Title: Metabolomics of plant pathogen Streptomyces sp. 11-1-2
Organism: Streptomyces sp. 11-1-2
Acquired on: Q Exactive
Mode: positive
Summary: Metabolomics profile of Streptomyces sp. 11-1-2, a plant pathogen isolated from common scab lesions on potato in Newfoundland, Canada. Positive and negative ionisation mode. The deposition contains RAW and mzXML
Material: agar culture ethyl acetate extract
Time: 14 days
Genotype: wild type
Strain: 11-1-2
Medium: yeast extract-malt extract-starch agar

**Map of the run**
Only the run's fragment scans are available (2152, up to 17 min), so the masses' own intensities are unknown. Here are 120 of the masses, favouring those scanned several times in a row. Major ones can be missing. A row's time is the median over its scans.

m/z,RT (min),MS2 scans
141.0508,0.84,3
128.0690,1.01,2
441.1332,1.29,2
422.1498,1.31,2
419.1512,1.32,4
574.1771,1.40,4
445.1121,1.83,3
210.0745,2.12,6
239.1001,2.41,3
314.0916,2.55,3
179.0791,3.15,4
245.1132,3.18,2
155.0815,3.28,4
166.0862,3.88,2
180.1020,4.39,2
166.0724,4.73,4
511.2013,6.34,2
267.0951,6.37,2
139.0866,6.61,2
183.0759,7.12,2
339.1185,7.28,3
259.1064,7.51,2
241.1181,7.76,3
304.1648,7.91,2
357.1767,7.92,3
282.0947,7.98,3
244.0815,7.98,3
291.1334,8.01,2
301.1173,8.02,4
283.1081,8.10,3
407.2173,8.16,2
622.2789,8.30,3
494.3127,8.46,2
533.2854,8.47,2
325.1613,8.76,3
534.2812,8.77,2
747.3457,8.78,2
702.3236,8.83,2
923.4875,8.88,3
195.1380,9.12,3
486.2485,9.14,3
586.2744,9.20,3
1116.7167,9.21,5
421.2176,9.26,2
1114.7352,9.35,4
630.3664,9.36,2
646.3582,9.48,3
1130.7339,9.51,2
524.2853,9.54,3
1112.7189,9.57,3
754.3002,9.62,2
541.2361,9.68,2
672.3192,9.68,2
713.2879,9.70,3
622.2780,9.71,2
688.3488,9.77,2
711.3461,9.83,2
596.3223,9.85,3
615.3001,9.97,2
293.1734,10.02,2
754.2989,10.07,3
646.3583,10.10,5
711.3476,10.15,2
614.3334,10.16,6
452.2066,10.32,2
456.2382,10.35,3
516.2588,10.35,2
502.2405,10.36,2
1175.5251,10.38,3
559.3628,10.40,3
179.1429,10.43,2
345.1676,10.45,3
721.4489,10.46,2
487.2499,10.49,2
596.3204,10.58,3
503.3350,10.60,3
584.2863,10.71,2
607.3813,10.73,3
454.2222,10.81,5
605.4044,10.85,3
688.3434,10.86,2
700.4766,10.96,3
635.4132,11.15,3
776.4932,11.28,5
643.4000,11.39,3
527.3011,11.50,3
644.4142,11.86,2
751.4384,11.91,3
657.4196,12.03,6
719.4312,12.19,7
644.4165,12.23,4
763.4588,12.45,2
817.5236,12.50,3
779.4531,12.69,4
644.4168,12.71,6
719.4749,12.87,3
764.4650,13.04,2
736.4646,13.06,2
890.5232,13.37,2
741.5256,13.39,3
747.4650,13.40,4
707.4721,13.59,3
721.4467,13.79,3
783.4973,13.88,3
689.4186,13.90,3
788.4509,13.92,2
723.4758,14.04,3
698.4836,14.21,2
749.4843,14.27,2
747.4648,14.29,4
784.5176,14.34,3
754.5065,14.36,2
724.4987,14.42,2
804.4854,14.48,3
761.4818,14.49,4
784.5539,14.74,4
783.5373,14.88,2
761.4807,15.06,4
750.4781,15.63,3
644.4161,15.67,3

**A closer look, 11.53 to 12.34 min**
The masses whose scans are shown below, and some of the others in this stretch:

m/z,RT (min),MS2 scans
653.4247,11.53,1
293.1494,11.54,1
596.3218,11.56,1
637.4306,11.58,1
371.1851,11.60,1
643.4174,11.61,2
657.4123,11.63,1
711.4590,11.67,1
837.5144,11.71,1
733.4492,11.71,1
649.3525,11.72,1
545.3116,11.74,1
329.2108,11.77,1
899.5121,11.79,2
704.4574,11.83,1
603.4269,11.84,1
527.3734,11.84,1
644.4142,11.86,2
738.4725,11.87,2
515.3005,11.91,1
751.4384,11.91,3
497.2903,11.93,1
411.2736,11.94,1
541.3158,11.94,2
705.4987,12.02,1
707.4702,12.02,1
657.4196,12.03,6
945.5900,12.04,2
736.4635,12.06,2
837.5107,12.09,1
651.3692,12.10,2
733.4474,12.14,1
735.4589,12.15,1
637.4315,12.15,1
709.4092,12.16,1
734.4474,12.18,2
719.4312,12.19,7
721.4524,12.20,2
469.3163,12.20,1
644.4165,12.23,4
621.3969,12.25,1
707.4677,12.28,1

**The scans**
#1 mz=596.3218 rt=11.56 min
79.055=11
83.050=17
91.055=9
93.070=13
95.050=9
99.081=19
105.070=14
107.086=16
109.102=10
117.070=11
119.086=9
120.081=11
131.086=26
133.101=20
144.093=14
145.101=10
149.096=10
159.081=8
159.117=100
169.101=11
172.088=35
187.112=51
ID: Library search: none. Tentative formulas, best first: C34H46NO8+, score 0.82. If right, neutral C34H45NO8, [M+H]+. Assuming C34H46NO8+: assigned ions: 187.112 C13H15O+, 169.101 C13H13+, 159.117 C12H15+, 159.081 C11H11O+, 149.096 C10H13O+, 145.101 C11H13+, 133.101 C10H13+, 131.086 C10H11+, 120.081 C8H10N+, 119.086 C9H11+, 117.070 C9H9+, 109.102 C8H13+, 107.086 C8H11+, 105.070 C8H9+, 99.081 C6H11O+, 95.050 C6H7O+, 93.070 C7H9+, 91.055 C7H7+, 83.050 C5H7O+, 79.055 C6H7+.

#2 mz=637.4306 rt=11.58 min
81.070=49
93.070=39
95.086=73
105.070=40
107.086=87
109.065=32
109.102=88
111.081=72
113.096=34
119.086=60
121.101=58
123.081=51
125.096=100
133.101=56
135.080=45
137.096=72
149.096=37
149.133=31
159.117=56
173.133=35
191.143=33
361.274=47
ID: Ion formula probably C36H61O9+.
Annotated peaks: m/z 81.070 C6H9+ | m/z 93.070 C7H9+ | m/z 95.086 C7H11+ | m/z 105.070 C8H9+ | m/z 107.086 C8H11+ | m/z 109.065 C7H9O+ | m/z 109.102 C8H13+ | m/z 111.081 C7H11O+ | m/z 113.096 C7H13O+ | m/z 119.086 C9H11+ | m/z 121.101 C9H13+ | m/z 123.081 C8H11O+ | m/z 125.096 C8H13O+ | m/z 133.101 C10H13+ | m/z 135.080 C9H11O+ | m/z 137.096 C9H13O+ | m/z 149.096 C10H13O+ | m/z 149.133 C11H17+ | m/z 159.117 C12H15+ | m/z 173.133 C13H17+ | m/z 191.143 C13H19O+ | m/z 361.274 C23H37O3+

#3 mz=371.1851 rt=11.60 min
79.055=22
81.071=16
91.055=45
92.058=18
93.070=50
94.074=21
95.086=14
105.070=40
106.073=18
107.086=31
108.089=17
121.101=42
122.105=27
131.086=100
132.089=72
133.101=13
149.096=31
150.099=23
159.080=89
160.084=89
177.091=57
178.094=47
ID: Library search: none. No formula scored well. By mass alone: 159.080 C11H11O+, 149.096 C10H13O+, 133.101 C10H13+, 131.086 C10H11+, 121.101 C9H13+, 107.086 C8H11+, 105.070 C8H9+, 95.086 C7H11+, 93.070 C7H9+, 91.055 C7H7+, 79.055 C6H7+.

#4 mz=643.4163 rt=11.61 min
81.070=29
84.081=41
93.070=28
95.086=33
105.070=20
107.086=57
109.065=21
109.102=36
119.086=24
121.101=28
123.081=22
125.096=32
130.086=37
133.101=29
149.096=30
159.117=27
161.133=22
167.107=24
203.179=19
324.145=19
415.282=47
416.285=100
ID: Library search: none. No formula scored well. By mass alone: 161.133 C12H17+, 159.117 C12H15+, 149.096 C10H13O+, 133.101 C10H13+, 130.086 C6H12NO2+, 125.096 C8H13O+, 123.081 C8H11O+, 121.101 C9H13+, 119.086 C9H11+, 109.102 C8H13+, 109.065 C7H9O+, 107.086 C8H11+, 105.070 C8H9+, 95.086 C7H11+, 93.070 C7H9+, 84.081 C5H10N+, 81.070 C6H9+.

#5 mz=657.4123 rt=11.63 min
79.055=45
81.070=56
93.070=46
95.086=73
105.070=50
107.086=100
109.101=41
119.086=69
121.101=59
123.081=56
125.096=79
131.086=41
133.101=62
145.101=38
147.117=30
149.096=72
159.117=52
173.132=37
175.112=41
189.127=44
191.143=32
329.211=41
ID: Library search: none. Tentative formulas, best first: C35H62O9P+, score 0.58. If right, neutral C35H61O9P, [M+H]+. Assuming C35H62O9P+: assigned ions: 329.211 C21H29O3+, 191.143 C13H19O+, 189.127 C13H17O+, 175.112 C12H15O+, 173.132 C13H17+, 159.117 C12H15+, 149.096 C10H13O+, 147.117 C11H15+, 145.101 C11H13+, 133.101 C10H13+, 131.086 C10H11+, 125.096 C8H13O+, 123.081 C8H11O+, 121.101 C9H13+, 119.086 C9H11+, 109.101 C8H13+, 107.086 C8H11+, 105.070 C8H9+, 95.086 C7H11+, 93.070 C7H9+, 81.070 C6H9+, 79.055 C6H7+.

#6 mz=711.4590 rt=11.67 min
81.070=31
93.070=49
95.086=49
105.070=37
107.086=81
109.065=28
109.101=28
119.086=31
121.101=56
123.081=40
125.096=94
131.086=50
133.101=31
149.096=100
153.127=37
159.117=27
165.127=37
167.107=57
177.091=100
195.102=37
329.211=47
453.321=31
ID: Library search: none. Tentative formulas, best first: C39H68O9P+, score 0.60. If right, neutral C39H67O9P, [M+H]+. Assuming C39H68O9P+: peaks explained: 453.321 C26H45O6+, 329.211 C21H29O3+, 195.102 C11H15O3+, 177.091 C11H13O2+, 167.107 C10H15O2+, 165.127 C11H17O+, 159.117 C12H15+, 153.127 C10H17O+, 149.096 C10H13O+, 133.101 C10H13+, 131.086 C10H11+, 125.096 C8H13O+, 123.081 C8H11O+, 121.101 C9H13+, 119.086 C9H11+, 109.101 C8H13+, 109.065 C7H9O+, 107.086 C8H11+, 105.070 C8H9+, 95.086 C7H11+, 93.070 C7H9+, 81.070 C6H9+.

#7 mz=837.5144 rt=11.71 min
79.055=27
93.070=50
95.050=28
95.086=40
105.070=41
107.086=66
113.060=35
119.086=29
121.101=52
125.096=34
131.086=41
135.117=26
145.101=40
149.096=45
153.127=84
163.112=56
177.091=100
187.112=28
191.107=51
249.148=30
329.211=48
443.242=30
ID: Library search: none. No formula scored well. By mass alone: 163.112 C11H15O+, 153.127 C10H17O+, 149.096 C10H13O+, 145.101 C11H13+, 135.117 C10H15+, 131.086 C10H11+, 125.096 C8H13O+, 121.101 C9H13+, 119.086 C9H11+, 113.060 C6H9O2+, 107.086 C8H11+, 105.070 C8H9+, 95.086 C7H11+, 95.050 C6H7O+, 93.070 C7H9+.

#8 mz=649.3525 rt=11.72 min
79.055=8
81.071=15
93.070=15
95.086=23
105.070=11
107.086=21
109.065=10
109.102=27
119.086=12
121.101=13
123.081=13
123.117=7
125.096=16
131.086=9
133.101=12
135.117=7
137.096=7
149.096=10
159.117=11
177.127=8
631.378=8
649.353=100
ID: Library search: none. Tentative formulas, best first: C42H49O6+, score 0.45. By mass alone: 159.117 C12H15+, 149.096 C10H13O+, 137.096 C9H13O+, 135.117 C10H15+, 133.101 C10H13+, 131.086 C10H11+, 125.096 C8H13O+, 123.117 C9H15+, 123.081 C8H11O+, 121.101 C9H13+, 119.086 C9H11+, 109.102 C8H13+, 109.065 C7H9O+, 107.086 C8H11+, 105.070 C8H9+, 95.086 C7H11+, 93.070 C7H9+.

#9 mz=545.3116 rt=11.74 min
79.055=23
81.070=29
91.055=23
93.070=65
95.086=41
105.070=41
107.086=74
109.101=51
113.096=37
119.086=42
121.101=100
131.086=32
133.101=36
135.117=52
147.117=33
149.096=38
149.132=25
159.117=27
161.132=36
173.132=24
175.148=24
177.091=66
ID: Ion formula probably C31H45O8+.
Annotated peaks: m/z 79.055 C6H7+ | m/z 81.070 C6H9+ | m/z 91.055 C7H7+ | m/z 93.070 C7H9+ | m/z 95.086 C7H11+ | m/z 105.070 C8H9+ | m/z 107.086 C8H11+ | m/z 109.101 C8H13+ | m/z 113.096 C7H13O+ | m/z 119.086 C9H11+ | m/z 121.101 C9H13+ | m/z 131.086 C10H11+ | m/z 133.101 C10H13+ | m/z 135.117 C10H15+ | m/z 147.117 C11H15+ | m/z 149.096 C10H13O+ | m/z 149.132 C11H17+ | m/z 159.117 C12H15+ | m/z 161.132 C12H17+ | m/z 173.132 C13H17+ | m/z 175.148 C13H19+ | m/z 177.091 C11H13O2+

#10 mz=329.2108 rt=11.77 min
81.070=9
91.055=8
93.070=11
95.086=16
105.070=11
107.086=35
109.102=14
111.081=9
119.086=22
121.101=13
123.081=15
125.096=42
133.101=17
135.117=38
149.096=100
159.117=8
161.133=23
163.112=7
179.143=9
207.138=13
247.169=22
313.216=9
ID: Ion formula probably C21H29O3+.
Annotated peaks: m/z 81.070 C6H9+ | m/z 91.055 C7H7+ | m/z 93.070 C7H9+ | m/z 95.086 C7H11+ | m/z 105.070 C8H9+ | m/z 107.086 C8H11+ | m/z 109.102 C8H13+ | m/z 111.081 C7H11O+ | m/z 119.086 C9H11+ | m/z 121.101 C9H13+ | m/z 123.081 C8H11O+ | m/z 125.096 C8H13O+ | m/z 133.101 C10H13+ | m/z 135.117 C10H15+ | m/z 149.096 C10H13O+ | m/z 159.117 C12H15+ | m/z 161.133 C12H17+ | m/z 163.112 C11H15O+ | m/z 179.143 C12H19O+ | m/z 207.138 C13H19O2+ | m/z 247.169 C16H23O2+

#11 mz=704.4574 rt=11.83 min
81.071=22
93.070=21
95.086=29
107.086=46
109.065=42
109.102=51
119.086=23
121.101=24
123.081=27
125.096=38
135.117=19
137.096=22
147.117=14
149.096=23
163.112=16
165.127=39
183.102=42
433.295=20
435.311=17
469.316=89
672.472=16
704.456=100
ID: Ion formula probably C36H66NO12+.
Annotated peaks: m/z 81.071 C6H9+ | m/z 93.070 C7H9+ | m/z 95.086 C7H11+ | m/z 107.086 C8H11+ | m/z 109.065 C7H9O+ | m/z 109.102 C8H13+ | m/z 119.086 C9H11+ | m/z 121.101 C9H13+ | m/z 123.081 C8H11O+ | m/z 125.096 C8H13O+ | m/z 135.117 C10H15+ | m/z 137.096 C9H13O+ | m/z 147.117 C11H15+ | m/z 149.096 C10H13O+ | m/z 163.112 C11H15O+ | m/z 165.127 C11H17O+ | m/z 183.102 C10H15O3+ | m/z 435.311 C26H43O5+ | m/z 469.316 C26H45O7+ | m/z 704.456 C36H66NO12+ precursor

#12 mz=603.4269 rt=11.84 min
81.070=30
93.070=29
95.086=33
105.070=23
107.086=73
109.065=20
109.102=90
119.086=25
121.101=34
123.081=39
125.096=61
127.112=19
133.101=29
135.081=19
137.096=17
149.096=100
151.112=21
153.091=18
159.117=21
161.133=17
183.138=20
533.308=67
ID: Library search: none. Tentative formulas, best first: C36H59O7+, score 0.20. By mass alone: 161.133 C12H17+, 159.117 C12H15+, 151.112 C10H15O+, 149.096 C10H13O+, 137.096 C9H13O+, 135.081 C9H11O+, 133.101 C10H13+, 127.112 C8H15O+, 125.096 C8H13O+, 123.081 C8H11O+, 121.101 C9H13+, 119.086 C9H11+, 109.102 C8H13+, 109.065 C7H9O+, 107.086 C8H11+, 105.070 C8H9+, 95.086 C7H11+, 93.070 C7H9+, 81.070 C6H9+.

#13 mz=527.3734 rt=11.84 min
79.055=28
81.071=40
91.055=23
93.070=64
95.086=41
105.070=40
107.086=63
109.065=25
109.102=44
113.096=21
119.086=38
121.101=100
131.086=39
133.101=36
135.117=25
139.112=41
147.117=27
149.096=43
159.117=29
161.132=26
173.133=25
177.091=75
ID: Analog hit: Enoxolone | CC1(C(=O)O)CCC2(C)CCC3(C)C(=C2C1)CC(=O)C1C2(C)CCC(O)C(C)(C)C2CCC13C | [M+H]+ | delta +56.0262 | +C3H4O. 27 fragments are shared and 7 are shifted. Formula C33H50O5, [M+H]+. The scaffold is a hypothesis.
Annotated peaks: m/z 79.055 C6H7+ | m/z 81.071 C6H9+ | m/z 91.055 C7H7+ | m/z 93.070 C7H9+ | m/z 95.086 C7H11+ | m/z 105.070 C8H9+ | m/z 107.086 C8H11+ | m/z 109.065 C7H9O+ | m/z 109.102 C8H13+ | m/z 113.096 C7H13O+ | m/z 119.086 C9H11+ | m/z 121.101 C9H13+ | m/z 131.086 C10H11+ | m/z 133.101 C10H13+ | m/z 135.117 C10H15+ | m/z 139.112 C9H15O+ | m/z 147.117 C11H15+ | m/z 149.096 C10H13O+ | m/z 159.117 C12H15+ | m/z 161.132 C12H17+ | m/z 173.133 C13H17+ | m/z 177.091 C11H13O2+

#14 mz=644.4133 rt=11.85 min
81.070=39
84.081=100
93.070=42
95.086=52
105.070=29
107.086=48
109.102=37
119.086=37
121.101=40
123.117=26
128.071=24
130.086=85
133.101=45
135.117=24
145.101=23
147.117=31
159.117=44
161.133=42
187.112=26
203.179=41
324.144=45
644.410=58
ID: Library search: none. Tentative formulas, best first: C30H63NO11P+, score 0.23; C35H59NNaO8+, score 0.10. By mass alone: 161.133 C12H17+, 159.117 C12H15+, 147.117 C11H15+, 145.101 C11H13+, 135.117 C10H15+, 133.101 C10H13+, 130.086 C6H12NO2+, 128.071 C6H10NO2+, 123.117 C9H15+, 121.101 C9H13+, 119.086 C9H11+, 109.102 C8H13+, 107.086 C8H11+, 105.070 C8H9+, 95.086 C7H11+, 93.070 C7H9+, 84.081 C5H10N+, 81.070 C6H9+.

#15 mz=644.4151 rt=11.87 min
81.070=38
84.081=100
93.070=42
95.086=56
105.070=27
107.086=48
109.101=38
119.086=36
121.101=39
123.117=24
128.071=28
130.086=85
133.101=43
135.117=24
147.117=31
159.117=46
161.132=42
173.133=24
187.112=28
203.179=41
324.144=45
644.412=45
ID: The ion is C37H58NO8+.
Annotated peaks: m/z 81.070 C6H9+ | m/z 84.081 C5H10N+ | m/z 93.070 C7H9+ | m/z 95.086 C7H11+ | m/z 105.070 C8H9+ | m/z 107.086 C8H11+ | m/z 109.101 C8H13+ | m/z 119.086 C9H11+ | m/z 121.101 C9H13+ | m/z 123.117 C9H15+ | m/z 128.071 C6H10NO2+ | m/z 130.086 C6H12NO2+ | m/z 133.101 C10H13+ | m/z 135.117 C10H15+ | m/z 147.117 C11H15+ | m/z 159.117 C12H15+ | m/z 161.132 C12H17+ | m/z 173.133 C13H17+ | m/z 187.112 C13H15O+ | m/z 203.179 C15H23+ | m/z 324.144 C16H22NO6+ | m/z 644.412 C37H58NO8+ precursor

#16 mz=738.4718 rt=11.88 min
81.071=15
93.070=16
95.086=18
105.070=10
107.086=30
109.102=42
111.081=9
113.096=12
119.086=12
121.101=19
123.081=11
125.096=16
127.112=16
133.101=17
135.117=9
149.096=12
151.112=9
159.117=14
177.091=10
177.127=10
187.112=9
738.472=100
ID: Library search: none. Tentative formulas, best first: C47H64NO6+, score 0.24. By mass alone: 159.117 C12H15+, 151.112 C10H15O+, 149.096 C10H13O+, 135.117 C10H15+, 133.101 C10H13+, 127.112 C8H15O+, 125.096 C8H13O+, 123.081 C8H11O+, 121.101 C9H13+, 119.086 C9H11+, 113.096 C7H13O+, 111.081 C7H11O+, 109.102 C8H13+, 107.086 C8H11+, 105.070 C8H9+, 95.086 C7H11+, 93.070 C7H9+.

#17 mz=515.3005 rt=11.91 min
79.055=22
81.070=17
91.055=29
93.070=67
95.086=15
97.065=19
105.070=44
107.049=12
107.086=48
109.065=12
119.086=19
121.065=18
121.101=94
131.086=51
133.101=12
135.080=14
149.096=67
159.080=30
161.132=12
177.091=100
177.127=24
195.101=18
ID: The ion is C30H43O7+.
Annotated peaks: m/z 79.055 C6H7+ | m/z 81.070 C6H9+ | m/z 91.055 C7H7+ | m/z 93.070 C7H9+ | m/z 95.086 C7H11+ | m/z 97.065 C6H9O+ | m/z 105.070 C8H9+ | m/z 107.049 C7H7O+ | m/z 107.086 C8H11+ | m/z 109.065 C7H9O+ | m/z 119.086 C9H11+ | m/z 121.065 C8H9O+ | m/z 121.101 C9H13+ | m/z 131.086 C10H11+ | m/z 133.101 C10H13+ | m/z 135.080 C9H11O+ | m/z 149.096 C10H13O+ | m/z 159.080 C11H11O+ | m/z 161.132 C12H17+ | m/z 177.091 C11H13O2+ | m/z 177.127 C12H17O+ | m/z 195.101 C11H15O3+

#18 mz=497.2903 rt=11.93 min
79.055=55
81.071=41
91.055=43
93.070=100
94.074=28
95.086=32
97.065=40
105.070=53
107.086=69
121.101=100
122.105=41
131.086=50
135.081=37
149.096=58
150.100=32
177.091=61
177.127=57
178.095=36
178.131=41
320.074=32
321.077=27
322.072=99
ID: Ion formula probably C30H41O6+. This ion alone may not settle the call.
Annotated peaks: m/z 79.055 C6H7+ | m/z 81.071 C6H9+ | m/z 91.055 C7H7+ | m/z 93.070 C7H9+ | m/z 95.086 C7H11+ | m/z 97.065 C6H9O+ | m/z 105.070 C8H9+ | m/z 107.086 C8H11+ | m/z 121.101 C9H13+ | m/z 131.086 C10H11+ | m/z 135.081 C9H11O+ | m/z 149.096 C10H13O+ | m/z 177.091 C11H13O2+ | m/z 177.127 C12H17O+

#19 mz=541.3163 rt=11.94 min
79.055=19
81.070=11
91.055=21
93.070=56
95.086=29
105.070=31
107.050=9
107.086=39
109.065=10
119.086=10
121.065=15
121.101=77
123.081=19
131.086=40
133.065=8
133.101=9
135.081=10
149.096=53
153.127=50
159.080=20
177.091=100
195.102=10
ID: Ion formula probably C32H45O7+.
Annotated peaks: m/z 79.055 C6H7+ | m/z 81.070 C6H9+ | m/z 91.055 C7H7+ | m/z 93.070 C7H9+ | m/z 95.086 C7H11+ | m/z 105.070 C8H9+ | m/z 107.050 C7H7O+ | m/z 107.086 C8H11+ | m/z 109.065 C7H9O+ | m/z 119.086 C9H11+ | m/z 121.065 C8H9O+ | m/z 121.101 C9H13+ | m/z 123.081 C8H11O+ | m/z 131.086 C10H11+ | m/z 133.065 C9H9O+ | m/z 133.101 C10H13+ | m/z 135.081 C9H11O+ | m/z 149.096 C10H13O+ | m/z 153.127 C10H17O+ | m/z 159.080 C11H11O+ | m/z 177.091 C11H13O2+ | m/z 195.102 C11H15O3+

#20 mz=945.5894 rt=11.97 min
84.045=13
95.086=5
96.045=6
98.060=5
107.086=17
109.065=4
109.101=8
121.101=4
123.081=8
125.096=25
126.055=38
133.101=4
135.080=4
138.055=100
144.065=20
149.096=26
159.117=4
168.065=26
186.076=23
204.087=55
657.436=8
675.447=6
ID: C48H85N2O16+; most likely C48H81NO16 as [M+NH4]+. No structure assigned. Likely class: Organooxygen compounds.
Annotated peaks: m/z 84.045 C4H6NO+ | m/z 95.086 C7H11+ | m/z 96.045 C5H6NO+ | m/z 98.060 C5H8NO+ | m/z 107.086 C8H11+ | m/z 109.101 C8H13+ | m/z 121.101 C9H13+ | m/z 123.081 C8H11O+ | m/z 125.096 C8H13O+ | m/z 126.055 C6H8NO2+ | m/z 135.080 C9H11O+ | m/z 138.055 C7H8NO2+ | m/z 144.065 C6H10NO3+ | m/z 149.096 C10H13O+ | m/z 159.117 C12H15+ | m/z 168.065 C8H10NO3+ | m/z 186.076 C8H12NO4+ | m/z 204.087 C8H14NO5+ | m/z 675.447 C39H63O9+

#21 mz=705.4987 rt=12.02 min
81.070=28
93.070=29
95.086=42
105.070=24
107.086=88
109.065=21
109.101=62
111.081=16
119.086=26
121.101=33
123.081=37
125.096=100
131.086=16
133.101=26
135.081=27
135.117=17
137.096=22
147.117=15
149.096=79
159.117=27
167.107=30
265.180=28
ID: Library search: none. Tentative formulas, best first: C47H65N2O3+, score 0.11. By mass alone: 159.117 C12H15+, 149.096 C10H13O+, 147.117 C11H15+, 137.096 C9H13O+, 135.117 C10H15+, 135.081 C9H11O+, 133.101 C10H13+, 131.086 C10H11+, 125.096 C8H13O+, 123.081 C8H11O+, 121.101 C9H13+, 119.086 C9H11+, 111.081 C7H11O+, 109.101 C8H13+, 109.065 C7H9O+, 107.086 C8H11+, 105.070 C8H9+, 95.086 C7H11+, 93.070 C7H9+, 81.070 C6H9+.

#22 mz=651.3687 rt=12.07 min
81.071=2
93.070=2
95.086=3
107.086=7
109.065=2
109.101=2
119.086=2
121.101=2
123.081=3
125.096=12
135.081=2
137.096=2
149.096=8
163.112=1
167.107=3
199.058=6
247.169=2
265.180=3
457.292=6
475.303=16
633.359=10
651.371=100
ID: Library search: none. No formula scored well. Mass differences fit H2O to 633.359. By mass alone: 163.112 C11H15O+, 149.096 C10H13O+, 137.096 C9H13O+, 135.081 C9H11O+, 125.096 C8H13O+, 123.081 C8H11O+, 121.101 C9H13+, 119.086 C9H11+, 109.101 C8H13+, 109.065 C7H9O+, 107.086 C8H11+, 95.086 C7H11+, 93.070 C7H9+.

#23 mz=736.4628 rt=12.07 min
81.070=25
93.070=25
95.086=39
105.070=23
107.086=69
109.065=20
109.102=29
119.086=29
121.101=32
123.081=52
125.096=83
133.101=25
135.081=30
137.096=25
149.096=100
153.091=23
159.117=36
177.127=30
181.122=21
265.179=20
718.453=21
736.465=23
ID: Ion formula probably C40H66NO11+.
Annotated peaks: m/z 81.070 C6H9+ | m/z 93.070 C7H9+ | m/z 95.086 C7H11+ | m/z 105.070 C8H9+ | m/z 107.086 C8H11+ | m/z 109.065 C7H9O+ | m/z 109.102 C8H13+ | m/z 119.086 C9H11+ | m/z 121.101 C9H13+ | m/z 123.081 C8H11O+ | m/z 125.096 C8H13O+ | m/z 133.101 C10H13+ | m/z 135.081 C9H11O+ | m/z 137.096 C9H13O+ | m/z 149.096 C10H13O+ | m/z 153.091 C9H13O2+ | m/z 159.117 C12H15+ | m/z 177.127 C12H17O+ | m/z 181.122 C11H17O2+ | m/z 265.179 C16H25O3+ | m/z 718.453 C40H64NO10+ | m/z 736.465 C40H66NO11+ precursor

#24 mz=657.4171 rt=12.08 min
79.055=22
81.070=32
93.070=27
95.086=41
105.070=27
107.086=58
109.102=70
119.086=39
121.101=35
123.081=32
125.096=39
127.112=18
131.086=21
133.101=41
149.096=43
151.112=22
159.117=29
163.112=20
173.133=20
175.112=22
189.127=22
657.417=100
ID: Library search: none. Tentative formulas, best first: C30H61N2O13+, score 0.19. By mass alone: 173.133 C13H17+, 163.112 C11H15O+, 159.117 C12H15+, 151.112 C10H15O+, 149.096 C10H13O+, 133.101 C10H13+, 131.086 C10H11+, 127.112 C8H15O+, 125.096 C8H13O+, 123.081 C8H11O+, 121.101 C9H13+, 119.086 C9H11+, 109.102 C8H13+, 107.086 C8H11+, 105.070 C8H9+, 95.086 C7H11+, 93.070 C7H9+, 81.070 C6H9+, 79.055 C6H7+.

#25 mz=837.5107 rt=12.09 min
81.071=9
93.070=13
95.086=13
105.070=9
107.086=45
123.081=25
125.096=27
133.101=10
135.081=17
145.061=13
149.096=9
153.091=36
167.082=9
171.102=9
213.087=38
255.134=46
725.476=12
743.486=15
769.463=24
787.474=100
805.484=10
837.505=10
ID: Ion formula probably C44H73N2O13+.
Annotated peaks: m/z 81.071 C6H9+ | m/z 93.070 C7H9+ | m/z 95.086 C7H11+ | m/z 105.070 C8H9+ | m/z 107.086 C8H11+ | m/z 123.081 C8H11O+ | m/z 125.096 C8H13O+ | m/z 133.101 C10H13+ | m/z 135.081 C9H11O+ | m/z 145.061 C5H9N2O3+ | m/z 149.096 C10H13O+ | m/z 153.091 C9H13O2+ | m/z 167.082 C8H11N2O2+ | m/z 171.102 C9H15O3+ | m/z 213.087 C9H13N2O4+ | m/z 255.134 C12H19N2O4+ | m/z 725.476 C42H65N2O8+ | m/z 743.486 C42H67N2O9+ | m/z 769.463 C43H65N2O10+ | m/z 787.474 C43H67N2O11+ | m/z 805.484 C43H69N2O12+ | m/z 837.505 C44H73N2O13+ precursor

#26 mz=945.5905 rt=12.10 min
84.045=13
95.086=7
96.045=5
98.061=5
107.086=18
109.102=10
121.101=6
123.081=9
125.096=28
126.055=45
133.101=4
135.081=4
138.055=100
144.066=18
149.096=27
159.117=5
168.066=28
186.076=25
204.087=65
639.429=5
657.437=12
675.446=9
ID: C48H85N2O16+; most likely C48H81NO16 as [M+NH4]+. No structure assigned. Likely class: Organooxygen compounds.
Annotated peaks: m/z 84.045 C4H6NO+ | m/z 95.086 C7H11+ | m/z 96.045 C5H6NO+ | m/z 98.061 C5H8NO+ | m/z 107.086 C8H11+ | m/z 109.102 C8H13+ | m/z 121.101 C9H13+ | m/z 123.081 C8H11O+ | m/z 125.096 C8H13O+ | m/z 126.055 C6H8NO2+ | m/z 133.101 C10H13+ | m/z 135.081 C9H11O+ | m/z 138.055 C7H8NO2+ | m/z 144.066 C6H10NO3+ | m/z 149.096 C10H13O+ | m/z 159.117 C12H15+ | m/z 168.066 C8H10NO3+ | m/z 186.076 C8H12NO4+ | m/z 204.087 C8H14NO5+ | m/z 675.446 C34H63N2O11+

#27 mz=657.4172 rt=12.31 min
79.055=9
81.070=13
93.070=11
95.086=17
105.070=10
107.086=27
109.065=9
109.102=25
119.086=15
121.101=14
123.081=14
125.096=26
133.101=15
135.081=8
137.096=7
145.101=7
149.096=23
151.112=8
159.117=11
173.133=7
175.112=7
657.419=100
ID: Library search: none. Tentative formulas, best first: C30H61N2O13+, score 0.12. By mass alone: 173.133 C13H17+, 159.117 C12H15+, 151.112 C10H15O+, 149.096 C10H13O+, 145.101 C11H13+, 137.096 C9H13O+, 135.081 C9H11O+, 133.101 C10H13+, 125.096 C8H13O+, 123.081 C8H11O+, 121.101 C9H13+, 119.086 C9H11+, 109.102 C8H13+, 109.065 C7H9O+, 107.086 C8H11+, 105.070 C8H9+, 95.086 C7H11+, 93.070 C7H9+, 81.070 C6H9+.

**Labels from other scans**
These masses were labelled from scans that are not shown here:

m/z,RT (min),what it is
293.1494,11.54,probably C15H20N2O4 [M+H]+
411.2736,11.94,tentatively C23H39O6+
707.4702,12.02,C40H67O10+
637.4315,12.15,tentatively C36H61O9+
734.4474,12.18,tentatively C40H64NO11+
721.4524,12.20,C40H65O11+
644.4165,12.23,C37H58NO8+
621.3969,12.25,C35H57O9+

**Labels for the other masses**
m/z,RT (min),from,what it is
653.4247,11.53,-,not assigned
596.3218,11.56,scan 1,not assigned
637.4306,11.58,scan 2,tentatively C36H61O9+
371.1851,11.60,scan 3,not assigned
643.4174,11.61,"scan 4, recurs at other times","not assigned (perhaps background, or a peak's tail)"
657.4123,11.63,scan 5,not assigned
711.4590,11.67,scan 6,not assigned
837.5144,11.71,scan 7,not assigned
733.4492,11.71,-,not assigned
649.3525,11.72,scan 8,not assigned
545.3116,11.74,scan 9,tentatively C31H45O8+
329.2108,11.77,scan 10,tentatively C21H29O3+
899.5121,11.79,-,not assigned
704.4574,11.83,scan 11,tentatively C36H66NO12+
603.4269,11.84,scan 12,not assigned
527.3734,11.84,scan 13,probably C33H50O5 [M+H]+
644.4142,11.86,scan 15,C37H58NO8+
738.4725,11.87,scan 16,not assigned
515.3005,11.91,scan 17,C30H43O7+
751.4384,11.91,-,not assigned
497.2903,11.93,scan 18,tentatively C30H41O6+
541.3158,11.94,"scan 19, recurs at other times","tentatively C32H45O7+ (perhaps background, or a peak's tail)"
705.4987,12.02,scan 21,not assigned
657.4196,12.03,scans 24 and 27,not assigned
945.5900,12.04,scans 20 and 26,probably C48H81NO16 [M+NH4]+
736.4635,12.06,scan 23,tentatively C40H66NO11+
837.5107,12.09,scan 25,tentatively C44H73N2O13+
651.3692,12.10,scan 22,not assigned
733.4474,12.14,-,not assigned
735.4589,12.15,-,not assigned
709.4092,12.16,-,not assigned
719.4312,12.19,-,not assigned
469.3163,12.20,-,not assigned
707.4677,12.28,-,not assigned